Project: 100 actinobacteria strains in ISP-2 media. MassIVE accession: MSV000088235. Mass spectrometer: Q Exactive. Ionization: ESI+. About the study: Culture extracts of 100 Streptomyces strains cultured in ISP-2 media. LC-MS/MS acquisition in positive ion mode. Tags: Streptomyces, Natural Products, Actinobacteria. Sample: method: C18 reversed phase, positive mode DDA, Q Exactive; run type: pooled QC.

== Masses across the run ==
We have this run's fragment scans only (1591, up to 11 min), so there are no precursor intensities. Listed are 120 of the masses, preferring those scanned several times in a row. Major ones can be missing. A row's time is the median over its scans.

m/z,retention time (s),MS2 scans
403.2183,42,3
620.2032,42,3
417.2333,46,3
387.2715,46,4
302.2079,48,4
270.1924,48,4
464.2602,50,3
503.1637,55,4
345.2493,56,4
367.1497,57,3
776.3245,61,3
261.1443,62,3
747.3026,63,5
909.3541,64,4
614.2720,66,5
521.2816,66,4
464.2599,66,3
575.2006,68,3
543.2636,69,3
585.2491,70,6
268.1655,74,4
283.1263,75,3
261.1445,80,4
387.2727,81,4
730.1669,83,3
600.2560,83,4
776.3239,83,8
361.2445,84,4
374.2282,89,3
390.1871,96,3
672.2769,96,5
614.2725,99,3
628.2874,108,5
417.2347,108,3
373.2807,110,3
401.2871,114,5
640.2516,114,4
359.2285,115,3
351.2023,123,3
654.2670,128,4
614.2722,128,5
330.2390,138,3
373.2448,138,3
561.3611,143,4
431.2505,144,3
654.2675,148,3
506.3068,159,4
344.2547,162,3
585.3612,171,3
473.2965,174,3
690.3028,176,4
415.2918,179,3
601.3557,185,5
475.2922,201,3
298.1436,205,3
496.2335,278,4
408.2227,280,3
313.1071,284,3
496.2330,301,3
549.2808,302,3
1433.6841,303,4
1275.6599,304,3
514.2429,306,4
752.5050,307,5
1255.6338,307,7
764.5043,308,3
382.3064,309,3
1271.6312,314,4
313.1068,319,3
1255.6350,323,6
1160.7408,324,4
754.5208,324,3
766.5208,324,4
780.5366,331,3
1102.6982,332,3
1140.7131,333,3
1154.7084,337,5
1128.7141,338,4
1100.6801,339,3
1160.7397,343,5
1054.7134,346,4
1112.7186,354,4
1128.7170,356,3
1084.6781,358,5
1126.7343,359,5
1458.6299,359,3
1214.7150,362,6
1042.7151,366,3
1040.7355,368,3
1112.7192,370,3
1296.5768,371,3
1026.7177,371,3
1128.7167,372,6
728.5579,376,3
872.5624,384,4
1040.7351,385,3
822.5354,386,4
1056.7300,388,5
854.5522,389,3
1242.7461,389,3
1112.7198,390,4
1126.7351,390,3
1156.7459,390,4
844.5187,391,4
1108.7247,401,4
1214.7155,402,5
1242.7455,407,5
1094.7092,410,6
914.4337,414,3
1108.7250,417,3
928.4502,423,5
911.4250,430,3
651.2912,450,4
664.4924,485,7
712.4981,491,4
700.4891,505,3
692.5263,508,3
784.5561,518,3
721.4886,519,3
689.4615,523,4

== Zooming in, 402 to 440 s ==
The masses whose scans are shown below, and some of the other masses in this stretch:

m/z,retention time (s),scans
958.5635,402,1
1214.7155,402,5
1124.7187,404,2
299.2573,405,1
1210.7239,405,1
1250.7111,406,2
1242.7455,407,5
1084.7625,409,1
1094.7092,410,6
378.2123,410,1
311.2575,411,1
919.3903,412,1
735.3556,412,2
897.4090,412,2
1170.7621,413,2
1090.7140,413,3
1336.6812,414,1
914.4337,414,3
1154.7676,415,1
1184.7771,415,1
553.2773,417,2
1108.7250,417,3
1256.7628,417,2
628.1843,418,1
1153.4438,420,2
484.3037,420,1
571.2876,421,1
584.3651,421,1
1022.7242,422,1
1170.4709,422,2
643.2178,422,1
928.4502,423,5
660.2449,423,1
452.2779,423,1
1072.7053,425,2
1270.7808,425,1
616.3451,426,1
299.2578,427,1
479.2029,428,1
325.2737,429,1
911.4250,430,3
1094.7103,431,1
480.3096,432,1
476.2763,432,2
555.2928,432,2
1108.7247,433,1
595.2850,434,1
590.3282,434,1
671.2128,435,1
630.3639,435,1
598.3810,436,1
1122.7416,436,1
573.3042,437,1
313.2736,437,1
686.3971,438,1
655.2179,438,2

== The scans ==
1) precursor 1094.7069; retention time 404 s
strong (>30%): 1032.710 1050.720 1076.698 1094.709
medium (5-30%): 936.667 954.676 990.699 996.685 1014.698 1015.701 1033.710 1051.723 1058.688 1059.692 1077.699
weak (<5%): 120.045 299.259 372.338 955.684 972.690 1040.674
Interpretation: C58H100N3O16+; most likely C58H99N3O16 as [M+H]+. No structure assigned. Confidence 0.93.
Annotated peaks:
- 1094.709: precursor
- 1076.698: C58H98N3O15+
- 1058.688: C58H96N3O14+
- 1050.720: C57H100N3O14+
- 1032.710: C57H98N3O13+
- 1014.698: C57H96N3O12+
- 990.699: C55H96N3O12+
- 972.690: C55H94N3O11+
- 954.676: C55H92N3O10+
- 936.667: C55H90N3O9+
- 372.338: C24H42N3+
- 120.045: C7H6NO+

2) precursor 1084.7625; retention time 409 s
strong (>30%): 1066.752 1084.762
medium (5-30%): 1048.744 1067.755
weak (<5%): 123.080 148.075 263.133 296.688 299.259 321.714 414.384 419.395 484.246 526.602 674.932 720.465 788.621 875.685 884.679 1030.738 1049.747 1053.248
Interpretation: Precursor loses H2O to 1066.752, 2 H2O to 1048.744.

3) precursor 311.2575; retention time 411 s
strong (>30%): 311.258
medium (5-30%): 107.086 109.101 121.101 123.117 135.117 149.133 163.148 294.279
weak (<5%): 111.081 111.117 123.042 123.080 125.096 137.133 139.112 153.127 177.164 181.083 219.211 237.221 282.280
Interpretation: Ion formula C19H35O3+; adduct and structure open. Confidence 1.00.
Annotated peaks:
- 311.258: precursor
- 237.221: C16H29O+
- 219.211: C16H27+
- 177.164: C13H21+
- 163.148: C12H19+
- 153.127: C10H17O+
- 149.133: C11H17+
- 139.112: C9H15O+
- 137.133: C10H17+
- 135.117: C10H15+
- 125.096: C8H13O+
- 123.117: C9H15+
- 123.080: C8H11O+
- 121.101: C9H13+
- 111.117: C8H15+
- 111.081: C7H11O+
- 109.101: C8H13+
- 107.086: C8H11+

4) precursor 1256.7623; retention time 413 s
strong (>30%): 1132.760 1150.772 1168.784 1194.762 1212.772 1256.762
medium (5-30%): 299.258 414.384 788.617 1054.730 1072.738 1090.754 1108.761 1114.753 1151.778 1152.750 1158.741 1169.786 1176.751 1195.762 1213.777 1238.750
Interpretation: Precursor loses H2O to 1238.750, CO2 to 1212.772.

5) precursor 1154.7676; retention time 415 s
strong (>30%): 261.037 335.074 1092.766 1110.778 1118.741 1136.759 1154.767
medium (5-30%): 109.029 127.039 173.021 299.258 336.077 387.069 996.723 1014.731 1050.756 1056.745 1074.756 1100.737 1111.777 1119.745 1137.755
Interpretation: Precursor loses H2O to 1136.759, CO2 to 1110.778, 3 H2O to 1100.737. Low-mass fragments fit 127.039 C6H7O3+, 109.029 C6H5O2+.

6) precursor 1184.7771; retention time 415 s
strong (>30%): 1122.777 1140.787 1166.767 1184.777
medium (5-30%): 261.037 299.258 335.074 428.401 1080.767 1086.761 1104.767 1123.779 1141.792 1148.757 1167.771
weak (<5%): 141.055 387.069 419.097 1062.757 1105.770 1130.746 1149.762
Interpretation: Precursor loses H2O to 1166.767, 2 H2O to 1148.757, CO2 to 1140.787.

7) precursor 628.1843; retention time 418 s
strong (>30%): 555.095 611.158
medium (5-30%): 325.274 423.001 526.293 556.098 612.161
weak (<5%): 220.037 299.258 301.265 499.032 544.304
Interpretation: Precursor loses NH3 to 611.158. Tentative formulas, best first: C23H38N3O13S2+, score 0.30; C20H39NO19P+, score 0.12.

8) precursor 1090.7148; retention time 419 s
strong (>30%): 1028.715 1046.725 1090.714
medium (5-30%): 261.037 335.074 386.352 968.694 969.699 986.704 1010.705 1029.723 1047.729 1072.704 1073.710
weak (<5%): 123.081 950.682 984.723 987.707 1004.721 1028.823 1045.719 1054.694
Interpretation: Precursor loses H2O to 1072.704, CO2 to 1046.725.

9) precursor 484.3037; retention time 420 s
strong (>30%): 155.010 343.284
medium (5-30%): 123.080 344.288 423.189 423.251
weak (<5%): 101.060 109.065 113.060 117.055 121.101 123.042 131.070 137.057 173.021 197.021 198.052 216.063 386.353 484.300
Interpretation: Ion formula C22H47NO8P+; adduct and structure open. Confidence 0.99.
Annotated peaks:
- 484.300: precursor
- 423.251: C20H40O7P+
- 343.284: C20H39O4+
- 155.010: C3H8O5P+
- 123.080: C8H11O+
- 113.060: C6H9O2+

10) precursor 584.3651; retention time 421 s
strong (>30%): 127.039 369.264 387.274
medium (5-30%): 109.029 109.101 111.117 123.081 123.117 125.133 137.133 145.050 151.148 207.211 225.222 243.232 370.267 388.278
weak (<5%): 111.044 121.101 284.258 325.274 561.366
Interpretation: Ion formula C27H54NO12+; adduct and structure open. Confidence 0.96.
Annotated peaks:
- 387.274: C21H39O6+
- 243.232: C15H31O2+
- 225.222: C15H29O+
- 207.211: C15H27+
- 151.148: C11H19+
- 145.050: C6H9O4+
- 137.133: C10H17+
- 127.039: C6H7O3+
- 125.133: C9H17+
- 123.117: C9H15+
- 123.081: C8H11O+
- 111.117: C8H15+
- 111.044: C6H7O2+
- 109.101: C8H13+
- 109.029: C6H5O2+

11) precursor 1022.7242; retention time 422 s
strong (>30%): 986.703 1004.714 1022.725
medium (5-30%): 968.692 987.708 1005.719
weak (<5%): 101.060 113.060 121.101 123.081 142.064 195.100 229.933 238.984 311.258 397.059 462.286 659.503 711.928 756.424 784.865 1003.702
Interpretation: Precursor loses H2O to 1004.714, 2 H2O to 986.703, 3 H2O to 968.692.

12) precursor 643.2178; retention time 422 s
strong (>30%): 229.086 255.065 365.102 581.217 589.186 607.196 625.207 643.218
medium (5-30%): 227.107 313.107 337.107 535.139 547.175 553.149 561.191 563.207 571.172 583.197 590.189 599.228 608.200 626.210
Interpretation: C36H35O11+; most likely C36H34O11 as [M+H]+. No structure assigned. Confidence 0.96.
Annotated peaks:
- 643.218: precursor
- 625.207: C36H33O10+
- 607.196: C36H31O9+
- 599.228: C35H35O9+
- 589.186: C36H29O8+
- 583.197: C34H31O9+
- 581.217: C35H33O8+
- 563.207: C35H31O7+
- 561.191: C35H29O7+
- 553.149: C32H25O9+
- 547.175: C34H27O7+
- 365.102: C21H17O6+
- 337.107: C20H17O5+
- 313.107: C18H17O5+
- 255.065: C15H11O4+
- 229.086: C14H13O3+
- 227.107: C15H15O2+

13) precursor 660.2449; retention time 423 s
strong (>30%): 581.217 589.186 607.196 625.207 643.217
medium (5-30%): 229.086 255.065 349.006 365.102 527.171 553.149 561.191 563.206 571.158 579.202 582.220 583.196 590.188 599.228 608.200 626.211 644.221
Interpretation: Comes out with scan 12, and the two masses fit one molecule, C36H34O11, as [M+H]+ there and [M+NH4]+ here. That would make the ion C36H38NO11+.
Annotated peaks:
- 643.217: C36H35O11+
- 625.207: C36H33O10+
- 607.196: C36H31O9+
- 599.228: C35H35O9+
- 589.186: C36H29O8+
- 583.196: C34H31O9+
- 581.217: C35H33O8+
- 579.202: C35H31O8+
- 571.158: C32H27O10+
- 563.206: C35H31O7+
- 561.191: C35H29O7+
- 527.171: C31H27O8+
- 365.102: C21H17O6+
- 255.065: C15H11O4+
- 229.086: C14H13O3+

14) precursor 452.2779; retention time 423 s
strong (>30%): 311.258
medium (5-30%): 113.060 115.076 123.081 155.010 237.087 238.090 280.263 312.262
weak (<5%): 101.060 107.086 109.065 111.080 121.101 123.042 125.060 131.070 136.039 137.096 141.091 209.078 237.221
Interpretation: [M+H]+ of LPE 16:1, C21H42NO7P (rule-based lipid annotation).
Annotated peaks:
- 311.258: C19H35O3+
- 280.263: C18H34NO+
- 155.010: C3H8O5P+
- 131.070: C6H11O3+
- 123.081: C8H11O+
- 115.076: C6H11O2+
- 113.060: C6H9O2+
- 111.080: C7H11O+
- 101.060: C5H9O2+

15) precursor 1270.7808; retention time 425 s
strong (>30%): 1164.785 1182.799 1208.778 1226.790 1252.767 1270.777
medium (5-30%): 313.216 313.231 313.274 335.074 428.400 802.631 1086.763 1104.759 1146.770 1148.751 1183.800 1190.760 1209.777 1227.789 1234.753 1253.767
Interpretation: Precursor loses H2O to 1252.767, CO2 to 1226.790.

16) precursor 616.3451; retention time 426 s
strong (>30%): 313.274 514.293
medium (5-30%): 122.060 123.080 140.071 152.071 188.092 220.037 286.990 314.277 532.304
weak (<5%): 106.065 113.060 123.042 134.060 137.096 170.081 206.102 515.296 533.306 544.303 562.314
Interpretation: C27H55NO12P+; most likely C27H54NO12P as [M+H]+. No structure assigned. Confidence 0.87. Likely class: Glycerophospholipids.
Annotated peaks:
- 532.304: C26H47NO8P+
- 514.293: C26H45NO7P+
- 313.274: C19H37O3+
- 220.037: C7H11NO5P+
- 206.102: C8H16NO5+
- 188.092: C8H14NO4+
- 170.081: C8H12NO3+
- 152.071: C8H10NO2+
- 140.071: C7H10NO2+
- 123.080: C8H11O+
- 122.060: C7H8NO+
Structure candidates for C27H54NO12P [M+H]+, most likely first:
- CCCCCCCCCCCCCCCC(=O)OCC(O)COP(=O)(O)OCCNCC1(O)OCC(O)C(O)C1O (0.41)
- CCCCCCCCCCCCCCCC(=O)OC(CO)COP(=O)(O)OCCNCC1(O)OCC(O)C(O)C1O (0.13)
- none of these (0.46)

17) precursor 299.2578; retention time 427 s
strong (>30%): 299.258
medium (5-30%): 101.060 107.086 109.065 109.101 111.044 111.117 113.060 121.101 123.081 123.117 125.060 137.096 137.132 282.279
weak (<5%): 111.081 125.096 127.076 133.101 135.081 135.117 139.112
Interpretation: Ion formula C18H35O3+; adduct and structure open. Confidence 0.98.
Annotated peaks:
- 299.258: precursor
- 139.112: C9H15O+
- 137.132: C10H17+
- 137.096: C9H13O+
- 135.117: C10H15+
- 135.081: C9H11O+
- 133.101: C10H13+
- 127.076: C7H11O2+
- 125.096: C8H13O+
- 125.060: C7H9O2+
- 123.117: C9H15+
- 123.081: C8H11O+
- 121.101: C9H13+
- 113.060: C6H9O2+
- 111.117: C8H15+
- 111.081: C7H11O+
- 111.044: C6H7O2+
- 109.101: C8H13+
- 109.065: C7H9O+
- 107.086: C8H11+
- 101.060: C5H9O2+

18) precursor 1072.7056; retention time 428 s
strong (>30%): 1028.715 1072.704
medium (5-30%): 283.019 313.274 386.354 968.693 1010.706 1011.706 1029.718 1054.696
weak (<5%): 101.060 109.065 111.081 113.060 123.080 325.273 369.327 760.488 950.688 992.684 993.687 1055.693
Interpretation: Precursor loses H2O to 1054.696, CO2 to 1028.715.

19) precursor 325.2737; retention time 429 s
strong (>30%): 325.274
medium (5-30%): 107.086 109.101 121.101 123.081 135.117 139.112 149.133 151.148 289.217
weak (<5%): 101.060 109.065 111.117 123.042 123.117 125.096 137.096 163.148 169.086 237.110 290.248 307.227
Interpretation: Ion formula C20H37O3+; adduct and structure open. Confidence 0.98.
Annotated peaks:
- 325.274: precursor
- 169.086: C9H13O3+
- 163.148: C12H19+
- 151.148: C11H19+
- 149.133: C11H17+
- 139.112: C9H15O+
- 137.096: C9H13O+
- 135.117: C10H15+
- 125.096: C8H13O+
- 123.117: C9H15+
- 123.081: C8H11O+
- 121.101: C9H13+
- 111.117: C8H15+
- 109.101: C8H13+
- 109.065: C7H9O+
- 107.086: C8H11+
- 101.060: C5H9O2+

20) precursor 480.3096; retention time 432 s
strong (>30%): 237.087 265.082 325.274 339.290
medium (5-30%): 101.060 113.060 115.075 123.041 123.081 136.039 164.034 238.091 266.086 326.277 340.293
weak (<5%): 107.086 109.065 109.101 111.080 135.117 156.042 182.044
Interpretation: Fragments are those of a lysophosphatidylethanolamine. Mass fits LPE 18:1, C23H46NO7P, as [M+H]+.
Annotated peaks:
- 339.290: C21H39O3+
- 325.274: C20H37O3+
- 164.034: C8H6NO3+
- 136.039: C7H6NO2+
- 123.081: C8H11O+
- 115.075: C6H11O2+
- 113.060: C6H9O2+
- 111.080: C7H11O+
- 101.060: C5H9O2+

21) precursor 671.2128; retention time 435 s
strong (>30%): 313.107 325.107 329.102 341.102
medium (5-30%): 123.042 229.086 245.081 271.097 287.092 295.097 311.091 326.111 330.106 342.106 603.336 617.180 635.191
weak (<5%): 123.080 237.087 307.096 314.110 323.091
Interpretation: Precursor loses 2 H2O to 635.191. Tentative formulas, best first: C25H39N2O19+, score 0.28.

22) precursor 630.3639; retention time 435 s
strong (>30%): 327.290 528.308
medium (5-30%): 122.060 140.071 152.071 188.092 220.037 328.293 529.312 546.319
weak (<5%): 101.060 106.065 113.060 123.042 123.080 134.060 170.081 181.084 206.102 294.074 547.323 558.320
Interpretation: Low-mass fragments fit 152.071 C8H10NO2+, 140.071 C7H10NO2+, 122.060 C7H8NO+.

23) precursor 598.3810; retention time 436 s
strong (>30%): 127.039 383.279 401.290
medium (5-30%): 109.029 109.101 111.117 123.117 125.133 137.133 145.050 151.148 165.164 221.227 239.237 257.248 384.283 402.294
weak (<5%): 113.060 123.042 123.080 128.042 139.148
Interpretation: Low-mass fragments fit 165.164 C12H21+, 151.148 C11H19+, 145.050 C6H9O4+, 137.133 C10H17+, 127.039 C6H7O3+, 125.133 C9H17+, 123.117 C9H15+, 111.117 C8H15+, 109.101 C8H13+, 109.029 C6H5O2+.

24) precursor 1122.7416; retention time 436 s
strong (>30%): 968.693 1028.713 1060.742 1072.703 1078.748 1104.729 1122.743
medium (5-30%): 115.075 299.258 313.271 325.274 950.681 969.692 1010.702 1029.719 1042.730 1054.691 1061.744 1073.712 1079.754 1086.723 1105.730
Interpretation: Precursor loses H2O to 1104.729. Low-mass fragments fit 115.075 C6H11O2+.

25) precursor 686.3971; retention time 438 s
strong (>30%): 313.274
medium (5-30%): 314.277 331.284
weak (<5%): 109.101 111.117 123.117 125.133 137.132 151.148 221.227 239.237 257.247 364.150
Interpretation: Tentative composition C31H60NO15+. Confidence 0.73.
Annotated peaks:
- 331.284: C19H39O4+
- 313.274: C19H37O3+
- 239.237: C16H31O+

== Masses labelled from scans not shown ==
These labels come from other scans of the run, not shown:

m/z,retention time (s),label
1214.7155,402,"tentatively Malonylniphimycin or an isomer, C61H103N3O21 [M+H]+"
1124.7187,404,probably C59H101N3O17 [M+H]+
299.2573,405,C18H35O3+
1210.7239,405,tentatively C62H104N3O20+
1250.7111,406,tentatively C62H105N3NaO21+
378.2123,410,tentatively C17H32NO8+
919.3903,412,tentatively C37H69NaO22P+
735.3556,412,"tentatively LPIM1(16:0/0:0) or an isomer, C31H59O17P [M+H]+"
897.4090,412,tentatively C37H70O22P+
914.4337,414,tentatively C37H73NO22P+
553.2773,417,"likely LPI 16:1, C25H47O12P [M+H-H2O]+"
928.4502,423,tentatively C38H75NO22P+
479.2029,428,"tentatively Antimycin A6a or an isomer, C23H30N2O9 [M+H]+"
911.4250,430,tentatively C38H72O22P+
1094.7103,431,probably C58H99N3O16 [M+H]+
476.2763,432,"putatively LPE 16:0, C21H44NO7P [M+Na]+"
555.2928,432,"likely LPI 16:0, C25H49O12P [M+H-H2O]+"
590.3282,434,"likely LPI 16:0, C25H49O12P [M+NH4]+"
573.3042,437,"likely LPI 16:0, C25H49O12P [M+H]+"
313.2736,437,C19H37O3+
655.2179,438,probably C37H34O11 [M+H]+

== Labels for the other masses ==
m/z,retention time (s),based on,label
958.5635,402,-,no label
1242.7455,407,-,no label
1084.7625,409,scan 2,no label
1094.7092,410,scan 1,probably C58H99N3O16 [M+H]+
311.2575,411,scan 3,C19H35O3+
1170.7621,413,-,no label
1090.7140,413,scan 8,no label
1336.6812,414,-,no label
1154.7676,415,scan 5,no label
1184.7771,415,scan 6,no label
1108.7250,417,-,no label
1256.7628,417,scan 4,no label
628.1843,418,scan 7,no label
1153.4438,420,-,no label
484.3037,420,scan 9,C22H47NO8P+
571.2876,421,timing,probably [M+H]+ of the molecule that gives 553.2773 (likely LPI 16:1)
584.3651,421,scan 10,C27H54NO12+
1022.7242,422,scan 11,no label
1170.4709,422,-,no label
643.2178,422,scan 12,probably C36H34O11 [M+H]+
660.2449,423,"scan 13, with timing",probably [M+NH4]+ of the molecule that gives 643.2178 (C36H34O11)
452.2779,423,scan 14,"LPE 16:1, C21H42NO7P [M+H]+"
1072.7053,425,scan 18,no label
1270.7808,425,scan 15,no label
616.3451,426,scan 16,probably C27H54NO12P [M+H]+
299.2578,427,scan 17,C18H35O3+
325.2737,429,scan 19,C20H37O3+
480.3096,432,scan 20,"LPE 18:1, C23H46NO7P [M+H]+"
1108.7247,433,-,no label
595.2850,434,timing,probably [M+Na]+ of the molecule that gives 573.3042 (likely LPI 16:0)
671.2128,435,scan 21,no label
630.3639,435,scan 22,no label
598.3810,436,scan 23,no label
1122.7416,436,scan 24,no label
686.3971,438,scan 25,tentatively C31H60NO15+

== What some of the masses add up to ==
- At 417 s, 2 masses probably come from one molecule, likely LPI 16:1 (C25H47O12P): 553.2773 [M+H-H2O]+ and 571.2876 [M+H]+.
- At 422 s, 2 masses probably come from one molecule, C36H34O11: 643.2178 [M+H]+ and 660.2449 [M+NH4]+.
- At 437 s, 2 masses probably come from one molecule, likely LPI 16:0 (C25H49O12P): 573.3042 [M+H]+ and 595.2850 [M+Na]+.